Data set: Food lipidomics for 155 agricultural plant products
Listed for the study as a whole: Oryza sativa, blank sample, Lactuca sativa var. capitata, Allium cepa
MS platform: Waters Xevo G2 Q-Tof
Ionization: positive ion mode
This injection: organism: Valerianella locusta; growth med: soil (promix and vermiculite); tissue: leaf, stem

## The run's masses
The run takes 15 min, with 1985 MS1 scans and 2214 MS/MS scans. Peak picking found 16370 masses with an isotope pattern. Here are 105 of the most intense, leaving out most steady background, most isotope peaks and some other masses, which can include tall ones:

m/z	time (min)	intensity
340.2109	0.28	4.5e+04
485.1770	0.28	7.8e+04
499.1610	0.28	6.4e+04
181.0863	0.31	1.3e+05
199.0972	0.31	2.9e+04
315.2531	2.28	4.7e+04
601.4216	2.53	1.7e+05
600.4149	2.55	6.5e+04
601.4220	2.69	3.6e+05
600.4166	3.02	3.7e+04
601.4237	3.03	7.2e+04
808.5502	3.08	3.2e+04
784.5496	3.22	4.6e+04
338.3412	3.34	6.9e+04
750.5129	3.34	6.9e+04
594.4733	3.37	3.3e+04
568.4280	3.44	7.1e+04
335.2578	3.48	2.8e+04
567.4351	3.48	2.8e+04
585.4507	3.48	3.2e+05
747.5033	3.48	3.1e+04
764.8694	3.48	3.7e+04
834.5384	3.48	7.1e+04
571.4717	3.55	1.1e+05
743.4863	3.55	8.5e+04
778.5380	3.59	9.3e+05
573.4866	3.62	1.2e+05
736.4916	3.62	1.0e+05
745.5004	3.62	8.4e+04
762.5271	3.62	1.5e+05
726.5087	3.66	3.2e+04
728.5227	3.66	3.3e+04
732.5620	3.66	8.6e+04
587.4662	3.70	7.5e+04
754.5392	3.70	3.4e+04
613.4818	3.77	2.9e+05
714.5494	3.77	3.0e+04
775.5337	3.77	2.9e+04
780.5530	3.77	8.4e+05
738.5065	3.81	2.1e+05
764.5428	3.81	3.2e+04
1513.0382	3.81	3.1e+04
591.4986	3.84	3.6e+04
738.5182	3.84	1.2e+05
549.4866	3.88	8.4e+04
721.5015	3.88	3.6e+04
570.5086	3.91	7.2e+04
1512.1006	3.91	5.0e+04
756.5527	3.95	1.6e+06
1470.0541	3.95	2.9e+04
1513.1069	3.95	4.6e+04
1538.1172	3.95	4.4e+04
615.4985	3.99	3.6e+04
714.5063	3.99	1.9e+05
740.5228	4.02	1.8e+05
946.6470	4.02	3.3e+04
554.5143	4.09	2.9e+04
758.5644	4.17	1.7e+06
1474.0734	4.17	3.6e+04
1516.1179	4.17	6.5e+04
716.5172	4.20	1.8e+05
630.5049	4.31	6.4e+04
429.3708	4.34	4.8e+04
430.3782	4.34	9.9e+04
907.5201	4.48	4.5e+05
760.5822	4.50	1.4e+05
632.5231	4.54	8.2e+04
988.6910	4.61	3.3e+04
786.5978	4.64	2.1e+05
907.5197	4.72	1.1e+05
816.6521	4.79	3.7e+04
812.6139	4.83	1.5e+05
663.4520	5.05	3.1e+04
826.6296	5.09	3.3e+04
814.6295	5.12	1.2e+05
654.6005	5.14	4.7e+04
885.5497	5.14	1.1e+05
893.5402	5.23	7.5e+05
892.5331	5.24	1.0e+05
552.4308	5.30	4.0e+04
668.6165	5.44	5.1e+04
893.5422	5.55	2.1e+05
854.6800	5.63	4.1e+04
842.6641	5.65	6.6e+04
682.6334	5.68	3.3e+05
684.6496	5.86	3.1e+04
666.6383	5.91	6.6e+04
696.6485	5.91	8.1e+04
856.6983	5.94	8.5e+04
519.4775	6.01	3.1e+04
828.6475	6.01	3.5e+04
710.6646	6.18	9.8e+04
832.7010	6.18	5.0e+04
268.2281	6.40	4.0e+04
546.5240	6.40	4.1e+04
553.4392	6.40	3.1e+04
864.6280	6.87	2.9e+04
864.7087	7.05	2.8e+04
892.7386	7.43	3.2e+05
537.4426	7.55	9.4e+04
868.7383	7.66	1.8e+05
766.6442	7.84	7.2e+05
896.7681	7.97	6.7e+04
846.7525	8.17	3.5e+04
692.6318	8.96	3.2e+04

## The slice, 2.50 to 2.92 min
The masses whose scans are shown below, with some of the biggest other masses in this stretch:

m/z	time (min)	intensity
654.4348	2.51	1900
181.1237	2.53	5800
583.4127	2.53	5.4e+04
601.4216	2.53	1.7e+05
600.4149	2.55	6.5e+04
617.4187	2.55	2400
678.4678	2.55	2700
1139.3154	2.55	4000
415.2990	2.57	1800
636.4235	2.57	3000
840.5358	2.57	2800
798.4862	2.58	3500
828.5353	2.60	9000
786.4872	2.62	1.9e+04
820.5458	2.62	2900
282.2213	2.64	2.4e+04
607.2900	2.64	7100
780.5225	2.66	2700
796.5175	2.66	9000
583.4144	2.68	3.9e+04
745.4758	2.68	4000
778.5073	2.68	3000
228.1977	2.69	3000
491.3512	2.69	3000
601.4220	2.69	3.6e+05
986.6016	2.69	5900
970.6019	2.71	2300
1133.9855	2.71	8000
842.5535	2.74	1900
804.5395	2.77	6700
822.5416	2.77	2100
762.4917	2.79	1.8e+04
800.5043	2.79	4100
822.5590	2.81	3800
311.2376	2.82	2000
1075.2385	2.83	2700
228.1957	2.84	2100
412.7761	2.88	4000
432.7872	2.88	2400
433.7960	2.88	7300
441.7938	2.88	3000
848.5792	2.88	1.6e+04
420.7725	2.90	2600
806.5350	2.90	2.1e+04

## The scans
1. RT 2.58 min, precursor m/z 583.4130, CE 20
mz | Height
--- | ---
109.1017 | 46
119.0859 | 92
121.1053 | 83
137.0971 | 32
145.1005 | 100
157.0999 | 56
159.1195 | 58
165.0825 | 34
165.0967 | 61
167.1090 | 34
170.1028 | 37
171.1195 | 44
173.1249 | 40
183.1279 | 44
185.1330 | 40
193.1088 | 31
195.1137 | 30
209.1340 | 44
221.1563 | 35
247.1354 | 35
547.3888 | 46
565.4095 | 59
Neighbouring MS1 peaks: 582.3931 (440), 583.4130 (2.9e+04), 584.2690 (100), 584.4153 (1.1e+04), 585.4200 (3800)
Low-mass fragments fit 170.1028 C6H12N5O+, 137.0971 C9H13O+, 119.0859 C9H11+, 109.1017 C8H13+. Formula: undetermined. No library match.

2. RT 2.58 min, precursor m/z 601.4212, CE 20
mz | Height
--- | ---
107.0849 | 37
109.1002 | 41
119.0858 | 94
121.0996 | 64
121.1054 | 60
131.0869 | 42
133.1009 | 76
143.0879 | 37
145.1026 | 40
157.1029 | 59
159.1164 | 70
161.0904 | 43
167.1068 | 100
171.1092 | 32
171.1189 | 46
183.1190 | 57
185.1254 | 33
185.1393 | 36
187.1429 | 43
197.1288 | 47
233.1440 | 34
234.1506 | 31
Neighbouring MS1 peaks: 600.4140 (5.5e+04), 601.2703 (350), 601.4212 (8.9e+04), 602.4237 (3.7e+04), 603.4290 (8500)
Ion formula probably C40H57O4+. Another ion of the same compound would help confirm this. Some main peaks are unassigned, so the spectrum may be mixed.

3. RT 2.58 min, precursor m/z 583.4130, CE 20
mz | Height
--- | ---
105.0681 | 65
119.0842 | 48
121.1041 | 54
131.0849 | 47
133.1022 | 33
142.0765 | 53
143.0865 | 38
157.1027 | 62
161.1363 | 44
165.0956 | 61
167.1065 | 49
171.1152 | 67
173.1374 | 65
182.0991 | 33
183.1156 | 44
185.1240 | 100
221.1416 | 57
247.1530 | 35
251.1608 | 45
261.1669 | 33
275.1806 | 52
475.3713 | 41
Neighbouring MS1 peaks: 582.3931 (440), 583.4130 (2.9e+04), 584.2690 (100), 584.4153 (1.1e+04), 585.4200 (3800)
Low-mass fragments fit 143.0865 C11H11+, 133.1022 C10H13+. Formula: undetermined. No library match.

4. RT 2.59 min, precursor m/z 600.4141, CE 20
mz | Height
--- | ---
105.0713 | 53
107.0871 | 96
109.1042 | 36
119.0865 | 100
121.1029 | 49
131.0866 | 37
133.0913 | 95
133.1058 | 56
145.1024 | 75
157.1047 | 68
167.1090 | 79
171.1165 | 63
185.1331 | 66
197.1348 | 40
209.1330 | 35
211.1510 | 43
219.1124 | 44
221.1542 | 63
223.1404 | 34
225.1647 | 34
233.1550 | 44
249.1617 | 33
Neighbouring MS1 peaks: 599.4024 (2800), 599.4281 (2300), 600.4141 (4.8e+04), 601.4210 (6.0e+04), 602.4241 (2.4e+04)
Low-mass fragments fit 171.1165 C13H15+, 145.1024 C11H13+, 131.0866 C10H11+, 119.0865 C9H11+. Formula: undetermined. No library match.

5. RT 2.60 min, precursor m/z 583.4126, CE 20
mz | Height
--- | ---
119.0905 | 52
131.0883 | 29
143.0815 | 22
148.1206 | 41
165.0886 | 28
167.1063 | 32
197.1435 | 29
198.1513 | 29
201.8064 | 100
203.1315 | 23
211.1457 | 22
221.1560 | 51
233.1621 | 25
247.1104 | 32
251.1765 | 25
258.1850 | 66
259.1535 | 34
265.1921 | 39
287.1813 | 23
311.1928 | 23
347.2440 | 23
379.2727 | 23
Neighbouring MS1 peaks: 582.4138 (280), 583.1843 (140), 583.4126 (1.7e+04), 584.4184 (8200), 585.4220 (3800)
The ion is C40H55O3+. Another ion of the same compound would help confirm this. Some main peaks are unassigned, so the spectrum may be mixed.

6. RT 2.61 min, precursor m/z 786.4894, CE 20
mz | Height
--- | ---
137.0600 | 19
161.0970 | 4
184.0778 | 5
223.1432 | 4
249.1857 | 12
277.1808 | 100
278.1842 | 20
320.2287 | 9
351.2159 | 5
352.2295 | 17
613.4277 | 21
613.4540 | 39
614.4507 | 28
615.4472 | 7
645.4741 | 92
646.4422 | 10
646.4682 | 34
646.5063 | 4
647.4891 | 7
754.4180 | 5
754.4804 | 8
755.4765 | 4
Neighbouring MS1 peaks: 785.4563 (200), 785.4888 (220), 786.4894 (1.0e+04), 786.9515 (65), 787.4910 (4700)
Ion formula probably C41H73NO11P+.
Ranked candidates for C41H72NO11P [M+H]+: CCCCCC=CCC=CCCCCCCCC(=O)OC(COC(=O)CC=CCC1C(O)CC(O)C1C=CC(O)CCCCC)COP(=O)(O)OCCN (6%); CCCCCCC=CCCCCCCCC(=O)OCC(COP(=O)(O)OCCN)OC(=O)CCCC=CCC1C(O)CC(=O)C1C=CC(O)CCCCC (4%); CCCCCC=CCC=CCCCCCCCC(=O)OCC(COP(=O)(O)OCCN)OC(=O)CC=CCC1C(O)CC(O)C1C=CC(O)CCCCC (4%); CCC=CCC(O)C=CC1C2CC(OO2)C1CC=CCCCC(=O)OC(COC(=O)CCCCCCCCCCCCCCC)COP(=O)(O)OCCN (4%); other (82%)
Fragment ions: m/z 647.4891 C39H67O7+; m/z 646.5063 C39H68NO6+; m/z 646.4422 C34H65NO8P+; m/z 645.4741 C39H65O7+; m/z 352.2295 C23H30NO2+; m/z 351.2159 C20H31O5+; m/z 277.1808 C17H25O3+; m/z 249.1857 C16H25O2+; m/z 161.0970 C11H13O+; m/z 137.0600 C8H9O2+

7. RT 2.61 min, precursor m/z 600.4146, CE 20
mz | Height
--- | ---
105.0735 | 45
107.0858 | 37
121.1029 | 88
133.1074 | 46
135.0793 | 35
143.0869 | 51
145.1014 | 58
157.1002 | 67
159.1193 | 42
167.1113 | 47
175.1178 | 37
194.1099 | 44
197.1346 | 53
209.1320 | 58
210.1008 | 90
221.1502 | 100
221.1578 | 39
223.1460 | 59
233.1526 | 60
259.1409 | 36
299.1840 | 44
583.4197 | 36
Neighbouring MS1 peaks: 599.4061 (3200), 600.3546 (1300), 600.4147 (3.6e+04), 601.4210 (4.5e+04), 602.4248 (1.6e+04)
Low-mass fragments fit 145.1014 C11H13+, 107.0858 C8H11+. Formula: undetermined. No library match.

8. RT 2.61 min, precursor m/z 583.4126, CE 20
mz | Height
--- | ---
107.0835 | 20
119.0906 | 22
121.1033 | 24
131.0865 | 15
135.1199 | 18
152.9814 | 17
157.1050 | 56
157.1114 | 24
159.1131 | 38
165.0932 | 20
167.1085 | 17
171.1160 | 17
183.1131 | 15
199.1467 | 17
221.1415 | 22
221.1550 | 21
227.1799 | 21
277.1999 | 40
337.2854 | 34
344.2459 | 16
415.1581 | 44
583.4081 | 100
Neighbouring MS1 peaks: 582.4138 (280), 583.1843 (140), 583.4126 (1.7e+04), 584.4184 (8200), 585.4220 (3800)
Low-mass fragments fit 131.0865 C10H11+. Formula: undetermined. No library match.

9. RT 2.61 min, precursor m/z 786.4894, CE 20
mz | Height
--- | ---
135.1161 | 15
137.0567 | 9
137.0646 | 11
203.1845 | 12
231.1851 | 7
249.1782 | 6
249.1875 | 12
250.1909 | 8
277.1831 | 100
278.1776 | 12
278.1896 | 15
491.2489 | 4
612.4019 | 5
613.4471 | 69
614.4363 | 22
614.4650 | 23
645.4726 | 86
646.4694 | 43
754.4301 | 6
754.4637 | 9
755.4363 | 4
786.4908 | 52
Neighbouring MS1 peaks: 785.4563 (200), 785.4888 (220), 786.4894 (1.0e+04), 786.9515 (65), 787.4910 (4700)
Ion formula probably C41H73NO11P+.
Ranked candidates for C41H72NO11P [M+H]+: CCCCCC=CCC=CCCCCCCCC(=O)OC(COC(=O)CC=CCC1C(O)CC(O)C1C=CC(O)CCCCC)COP(=O)(O)OCCN (6%); CCCCCCC=CCCCCCCCC(=O)OCC(COP(=O)(O)OCCN)OC(=O)CCCC=CCC1C(O)CC(=O)C1C=CC(O)CCCCC (4%); CCCCCC=CCC=CCCCCCCCC(=O)OCC(COP(=O)(O)OCCN)OC(=O)CC=CCC1C(O)CC(O)C1C=CC(O)CCCCC (4%); CCC=CCC(O)C=CC1C2CC(OO2)C1CC=CCCCC(=O)OC(COC(=O)CCCCCCCCCCCCCCC)COP(=O)(O)OCCN (4%); other (82%)
Fragment ions: m/z 786.4908 C41H73NO11P+ precursor; m/z 754.4637 C40H69NO10P+ (CH4O lost); m/z 645.4726 C39H65O7+; m/z 614.4363 C30H65NO9P+; m/z 612.4019 C33H59NO7P+; m/z 277.1831 C20H23N+•; m/z 135.1161 C10H15+

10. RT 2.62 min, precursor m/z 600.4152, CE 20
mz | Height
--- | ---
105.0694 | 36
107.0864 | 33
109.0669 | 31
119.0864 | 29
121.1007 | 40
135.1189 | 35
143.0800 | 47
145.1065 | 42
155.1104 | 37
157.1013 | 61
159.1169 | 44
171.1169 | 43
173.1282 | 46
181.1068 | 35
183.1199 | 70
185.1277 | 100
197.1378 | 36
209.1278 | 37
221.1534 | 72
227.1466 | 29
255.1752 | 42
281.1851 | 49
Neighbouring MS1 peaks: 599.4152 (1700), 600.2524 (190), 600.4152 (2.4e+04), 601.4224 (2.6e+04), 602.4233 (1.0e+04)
Low-mass fragments fit 171.1169 C13H15+, 159.1169 C12H15+, 157.1013 C12H13+, 119.0864 C9H11+, 107.0864 C8H11+. Formula: undetermined. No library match.

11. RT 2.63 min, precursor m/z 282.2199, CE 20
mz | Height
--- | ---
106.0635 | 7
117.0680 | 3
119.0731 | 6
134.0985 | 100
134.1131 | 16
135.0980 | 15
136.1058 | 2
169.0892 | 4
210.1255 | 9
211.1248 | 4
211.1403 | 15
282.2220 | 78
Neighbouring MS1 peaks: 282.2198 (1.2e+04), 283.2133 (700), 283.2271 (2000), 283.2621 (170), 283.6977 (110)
The ion is C20H28N+. A better scan would help confirm this. Some main peaks are unassigned, so the spectrum may be mixed.

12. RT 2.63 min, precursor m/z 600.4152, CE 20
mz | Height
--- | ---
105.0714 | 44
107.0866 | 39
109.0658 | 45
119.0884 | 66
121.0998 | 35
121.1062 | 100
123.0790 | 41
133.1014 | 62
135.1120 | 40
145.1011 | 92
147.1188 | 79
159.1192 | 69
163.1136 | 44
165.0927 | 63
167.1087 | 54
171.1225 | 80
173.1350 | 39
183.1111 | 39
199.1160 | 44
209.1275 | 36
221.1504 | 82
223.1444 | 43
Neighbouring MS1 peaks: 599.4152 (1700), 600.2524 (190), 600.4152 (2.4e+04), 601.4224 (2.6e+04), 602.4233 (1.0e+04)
Low-mass fragments fit 145.1011 C11H13+, 135.1120 C5H15N2O2+, 133.1014 C10H13+, 109.0658 C7H9O+, 107.0866 C8H11+. Formula: undetermined. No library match.

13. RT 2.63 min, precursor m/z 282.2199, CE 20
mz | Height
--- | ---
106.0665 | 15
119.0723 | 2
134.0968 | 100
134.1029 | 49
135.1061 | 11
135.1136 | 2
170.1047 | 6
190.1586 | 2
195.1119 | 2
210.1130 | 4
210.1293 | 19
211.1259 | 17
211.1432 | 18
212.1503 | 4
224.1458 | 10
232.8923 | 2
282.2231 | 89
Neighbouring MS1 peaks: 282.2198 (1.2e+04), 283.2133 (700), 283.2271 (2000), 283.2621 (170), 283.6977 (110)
Ion C20H28N+, likely [M+H]+ of C20H27N; structure open. A better scan would help confirm this.
Ranked candidates for C20H27N [M+H]+: N-phenyl-4-(2,4,4-trimethylpentan-2-yl)aniline, CC(C)(C)CC(C)(C)c1ccc(Nc2ccccc2)cc1 (29%); DBDPA, CC(C)(C)c1ccc(Nc2ccc(C(C)(C)C)cc2)cc1 (3%); other (68%)
Fragment ions: m/z 282.2231 C20H28N+ precursor; m/z 210.1293 C15H16N+ (C5H12 lost); m/z 134.0968 C9H12N+

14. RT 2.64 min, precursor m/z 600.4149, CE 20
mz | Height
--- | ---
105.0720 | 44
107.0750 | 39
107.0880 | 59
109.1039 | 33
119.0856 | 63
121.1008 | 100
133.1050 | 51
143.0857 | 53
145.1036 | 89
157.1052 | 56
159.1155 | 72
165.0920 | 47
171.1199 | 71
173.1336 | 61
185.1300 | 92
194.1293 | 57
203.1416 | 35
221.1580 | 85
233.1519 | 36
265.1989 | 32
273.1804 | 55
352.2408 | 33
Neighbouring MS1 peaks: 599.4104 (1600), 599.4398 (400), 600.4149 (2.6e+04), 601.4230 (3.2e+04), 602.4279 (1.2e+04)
Low-mass fragments fit 173.1336 C13H17+, 143.0857 C11H11+, 119.0856 C9H11+. Formula: undetermined. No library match.

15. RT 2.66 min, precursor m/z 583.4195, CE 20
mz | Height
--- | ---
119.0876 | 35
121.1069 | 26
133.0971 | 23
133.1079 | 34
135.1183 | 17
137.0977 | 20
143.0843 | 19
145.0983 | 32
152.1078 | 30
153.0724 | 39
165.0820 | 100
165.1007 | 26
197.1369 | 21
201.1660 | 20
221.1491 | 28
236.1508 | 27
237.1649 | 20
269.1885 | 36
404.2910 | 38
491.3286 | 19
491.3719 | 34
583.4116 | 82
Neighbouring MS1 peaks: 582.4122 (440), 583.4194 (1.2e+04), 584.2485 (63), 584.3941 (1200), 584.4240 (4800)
Low-mass fragments fit 152.1078 C9H14NO+. Formula: undetermined. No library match.

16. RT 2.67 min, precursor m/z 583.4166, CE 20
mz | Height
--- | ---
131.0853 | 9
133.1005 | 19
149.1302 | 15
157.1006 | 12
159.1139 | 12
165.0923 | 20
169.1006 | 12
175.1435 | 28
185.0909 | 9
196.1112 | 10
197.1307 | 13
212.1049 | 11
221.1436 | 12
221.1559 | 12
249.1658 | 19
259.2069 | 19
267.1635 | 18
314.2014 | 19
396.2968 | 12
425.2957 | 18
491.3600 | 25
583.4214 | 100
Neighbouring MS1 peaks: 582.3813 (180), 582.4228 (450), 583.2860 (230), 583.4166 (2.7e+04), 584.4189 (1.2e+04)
Low-mass fragments fit 131.0853 C10H11+. Formula: undetermined. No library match.

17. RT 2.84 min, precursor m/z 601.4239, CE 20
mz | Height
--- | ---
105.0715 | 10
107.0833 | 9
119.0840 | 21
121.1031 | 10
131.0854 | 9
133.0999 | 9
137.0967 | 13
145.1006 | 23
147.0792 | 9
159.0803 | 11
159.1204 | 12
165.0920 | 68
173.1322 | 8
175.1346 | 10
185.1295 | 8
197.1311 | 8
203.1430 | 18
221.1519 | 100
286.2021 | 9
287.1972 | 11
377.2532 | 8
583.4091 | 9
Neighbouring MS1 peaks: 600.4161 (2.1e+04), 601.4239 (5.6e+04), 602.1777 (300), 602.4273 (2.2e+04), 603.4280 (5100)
The ion is C40H57O4+.
Fragment ions: m/z 221.1519 C14H21O2+; m/z 203.1430 C14H19O+; m/z 197.1311 C15H17+; m/z 173.1322 C13H17+; m/z 165.0920 C10H13O2+; m/z 159.0803 C11H11O+; m/z 145.1006 C11H13+; m/z 137.0967 C9H13O+; m/z 131.0854 C10H11+

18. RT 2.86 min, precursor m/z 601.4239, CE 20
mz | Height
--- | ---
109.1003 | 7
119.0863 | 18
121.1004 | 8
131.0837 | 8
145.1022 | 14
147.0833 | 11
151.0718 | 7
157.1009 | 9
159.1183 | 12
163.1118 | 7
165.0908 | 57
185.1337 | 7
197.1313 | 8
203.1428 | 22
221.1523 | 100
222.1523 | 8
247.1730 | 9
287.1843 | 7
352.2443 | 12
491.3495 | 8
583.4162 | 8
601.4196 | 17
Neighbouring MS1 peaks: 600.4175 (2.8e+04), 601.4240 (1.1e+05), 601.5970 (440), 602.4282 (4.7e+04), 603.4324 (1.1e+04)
The ion is C40H57O4+.
Fragment ions: m/z 601.4196 C40H57O4+ precursor; m/z 583.4162 C40H55O3+ (H2O lost); m/z 491.3495 C33H47O3+; m/z 221.1523 C14H21O2+; m/z 203.1428 C14H19O+; m/z 197.1313 C15H17+; m/z 185.1337 C14H17+; m/z 165.0908 C10H13O2+; m/z 163.1118 C11H15O+; m/z 157.1009 C12H13+; m/z 145.1022 C11H13+; m/z 119.0863 C9H11+; m/z 109.1003 C8H13+

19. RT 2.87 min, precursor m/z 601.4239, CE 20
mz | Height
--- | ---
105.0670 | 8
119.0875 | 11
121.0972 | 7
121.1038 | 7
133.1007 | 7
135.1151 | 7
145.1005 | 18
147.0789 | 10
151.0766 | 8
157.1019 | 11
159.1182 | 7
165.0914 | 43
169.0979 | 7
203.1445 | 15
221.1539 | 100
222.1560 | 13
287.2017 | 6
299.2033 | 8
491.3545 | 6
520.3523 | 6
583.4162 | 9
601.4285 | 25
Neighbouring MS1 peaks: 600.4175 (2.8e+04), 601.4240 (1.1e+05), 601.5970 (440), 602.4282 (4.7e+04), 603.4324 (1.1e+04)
The ion is C40H57O4+. Likely class: Prenol lipids.
Fragment ions: m/z 601.4285 C40H57O4+ precursor; m/z 583.4162 C40H55O3+ (H2O lost); m/z 491.3545 C33H47O3+; m/z 287.2017 C19H27O2+; m/z 221.1539 C14H21O2+; m/z 203.1445 C14H19O+; m/z 165.0914 C10H13O2+; m/z 157.1019 C12H13+; m/z 151.0766 C9H11O2+; m/z 145.1005 C11H13+; m/z 133.1007 C10H13+

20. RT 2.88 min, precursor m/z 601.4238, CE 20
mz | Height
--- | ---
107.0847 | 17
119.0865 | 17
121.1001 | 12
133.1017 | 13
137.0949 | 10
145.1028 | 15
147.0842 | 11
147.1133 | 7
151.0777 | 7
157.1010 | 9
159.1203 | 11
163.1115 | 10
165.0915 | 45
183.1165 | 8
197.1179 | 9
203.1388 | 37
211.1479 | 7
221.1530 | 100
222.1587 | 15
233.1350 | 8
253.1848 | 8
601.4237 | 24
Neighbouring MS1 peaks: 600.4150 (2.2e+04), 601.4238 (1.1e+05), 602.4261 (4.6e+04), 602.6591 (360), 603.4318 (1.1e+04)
The ion is C40H57O4+.
Fragment ions: m/z 601.4237 C40H57O4+ precursor; m/z 221.1530 C14H21O2+; m/z 211.1479 C16H19+; m/z 197.1179 C11H17O3+; m/z 183.1165 C14H15+; m/z 165.0915 C10H13O2+; m/z 163.1115 C11H15O+; m/z 157.1010 C12H13+; m/z 137.0949 C9H13O+; m/z 133.1017 C10H13+; m/z 119.0865 C9H11+; m/z 107.0847 C8H11+

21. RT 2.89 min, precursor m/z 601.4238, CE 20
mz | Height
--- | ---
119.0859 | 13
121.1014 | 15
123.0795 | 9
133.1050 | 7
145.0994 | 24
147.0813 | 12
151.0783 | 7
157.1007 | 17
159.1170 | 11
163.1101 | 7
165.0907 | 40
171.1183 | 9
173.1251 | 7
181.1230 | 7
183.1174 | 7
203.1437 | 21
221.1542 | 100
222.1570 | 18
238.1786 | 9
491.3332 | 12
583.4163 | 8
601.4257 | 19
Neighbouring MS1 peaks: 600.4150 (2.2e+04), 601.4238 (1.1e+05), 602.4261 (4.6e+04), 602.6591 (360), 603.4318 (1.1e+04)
The ion is C40H57O4+.
Fragment ions: m/z 601.4257 C40H57O4+ precursor; m/z 583.4163 C40H55O3+ (H2O lost); m/z 221.1542 C14H21O2+; m/z 203.1437 C14H19O+; m/z 183.1174 C14H15+; m/z 181.1230 C11H17O2+; m/z 165.0907 C10H13O2+; m/z 159.1170 C12H15+; m/z 157.1007 C12H13+; m/z 147.0813 C10H11O+; m/z 123.0795 C8H11O+; m/z 119.0859 C9H11+

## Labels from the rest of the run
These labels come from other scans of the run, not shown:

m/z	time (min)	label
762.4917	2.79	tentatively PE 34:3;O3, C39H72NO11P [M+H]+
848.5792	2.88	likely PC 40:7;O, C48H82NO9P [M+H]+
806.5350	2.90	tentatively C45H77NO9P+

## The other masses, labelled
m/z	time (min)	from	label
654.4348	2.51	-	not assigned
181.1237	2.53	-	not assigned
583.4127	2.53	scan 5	probably C40H55O3+ (the spectrum may be mixed)
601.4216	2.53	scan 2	tentatively C40H57O4+ (the spectrum may be mixed)
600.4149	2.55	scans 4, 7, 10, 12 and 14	not assigned
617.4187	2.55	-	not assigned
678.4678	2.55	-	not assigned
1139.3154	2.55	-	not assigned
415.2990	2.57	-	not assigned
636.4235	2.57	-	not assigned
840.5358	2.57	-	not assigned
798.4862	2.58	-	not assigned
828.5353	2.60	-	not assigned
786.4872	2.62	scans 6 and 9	tentatively C41H73NO11P+
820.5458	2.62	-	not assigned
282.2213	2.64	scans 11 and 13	probably C20H27N [M+H]+
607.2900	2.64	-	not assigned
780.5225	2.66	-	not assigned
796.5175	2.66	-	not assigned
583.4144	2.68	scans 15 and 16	not assigned
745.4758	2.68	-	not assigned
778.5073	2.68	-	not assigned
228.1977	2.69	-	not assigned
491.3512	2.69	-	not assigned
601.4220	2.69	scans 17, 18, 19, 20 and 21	C40H57O4+
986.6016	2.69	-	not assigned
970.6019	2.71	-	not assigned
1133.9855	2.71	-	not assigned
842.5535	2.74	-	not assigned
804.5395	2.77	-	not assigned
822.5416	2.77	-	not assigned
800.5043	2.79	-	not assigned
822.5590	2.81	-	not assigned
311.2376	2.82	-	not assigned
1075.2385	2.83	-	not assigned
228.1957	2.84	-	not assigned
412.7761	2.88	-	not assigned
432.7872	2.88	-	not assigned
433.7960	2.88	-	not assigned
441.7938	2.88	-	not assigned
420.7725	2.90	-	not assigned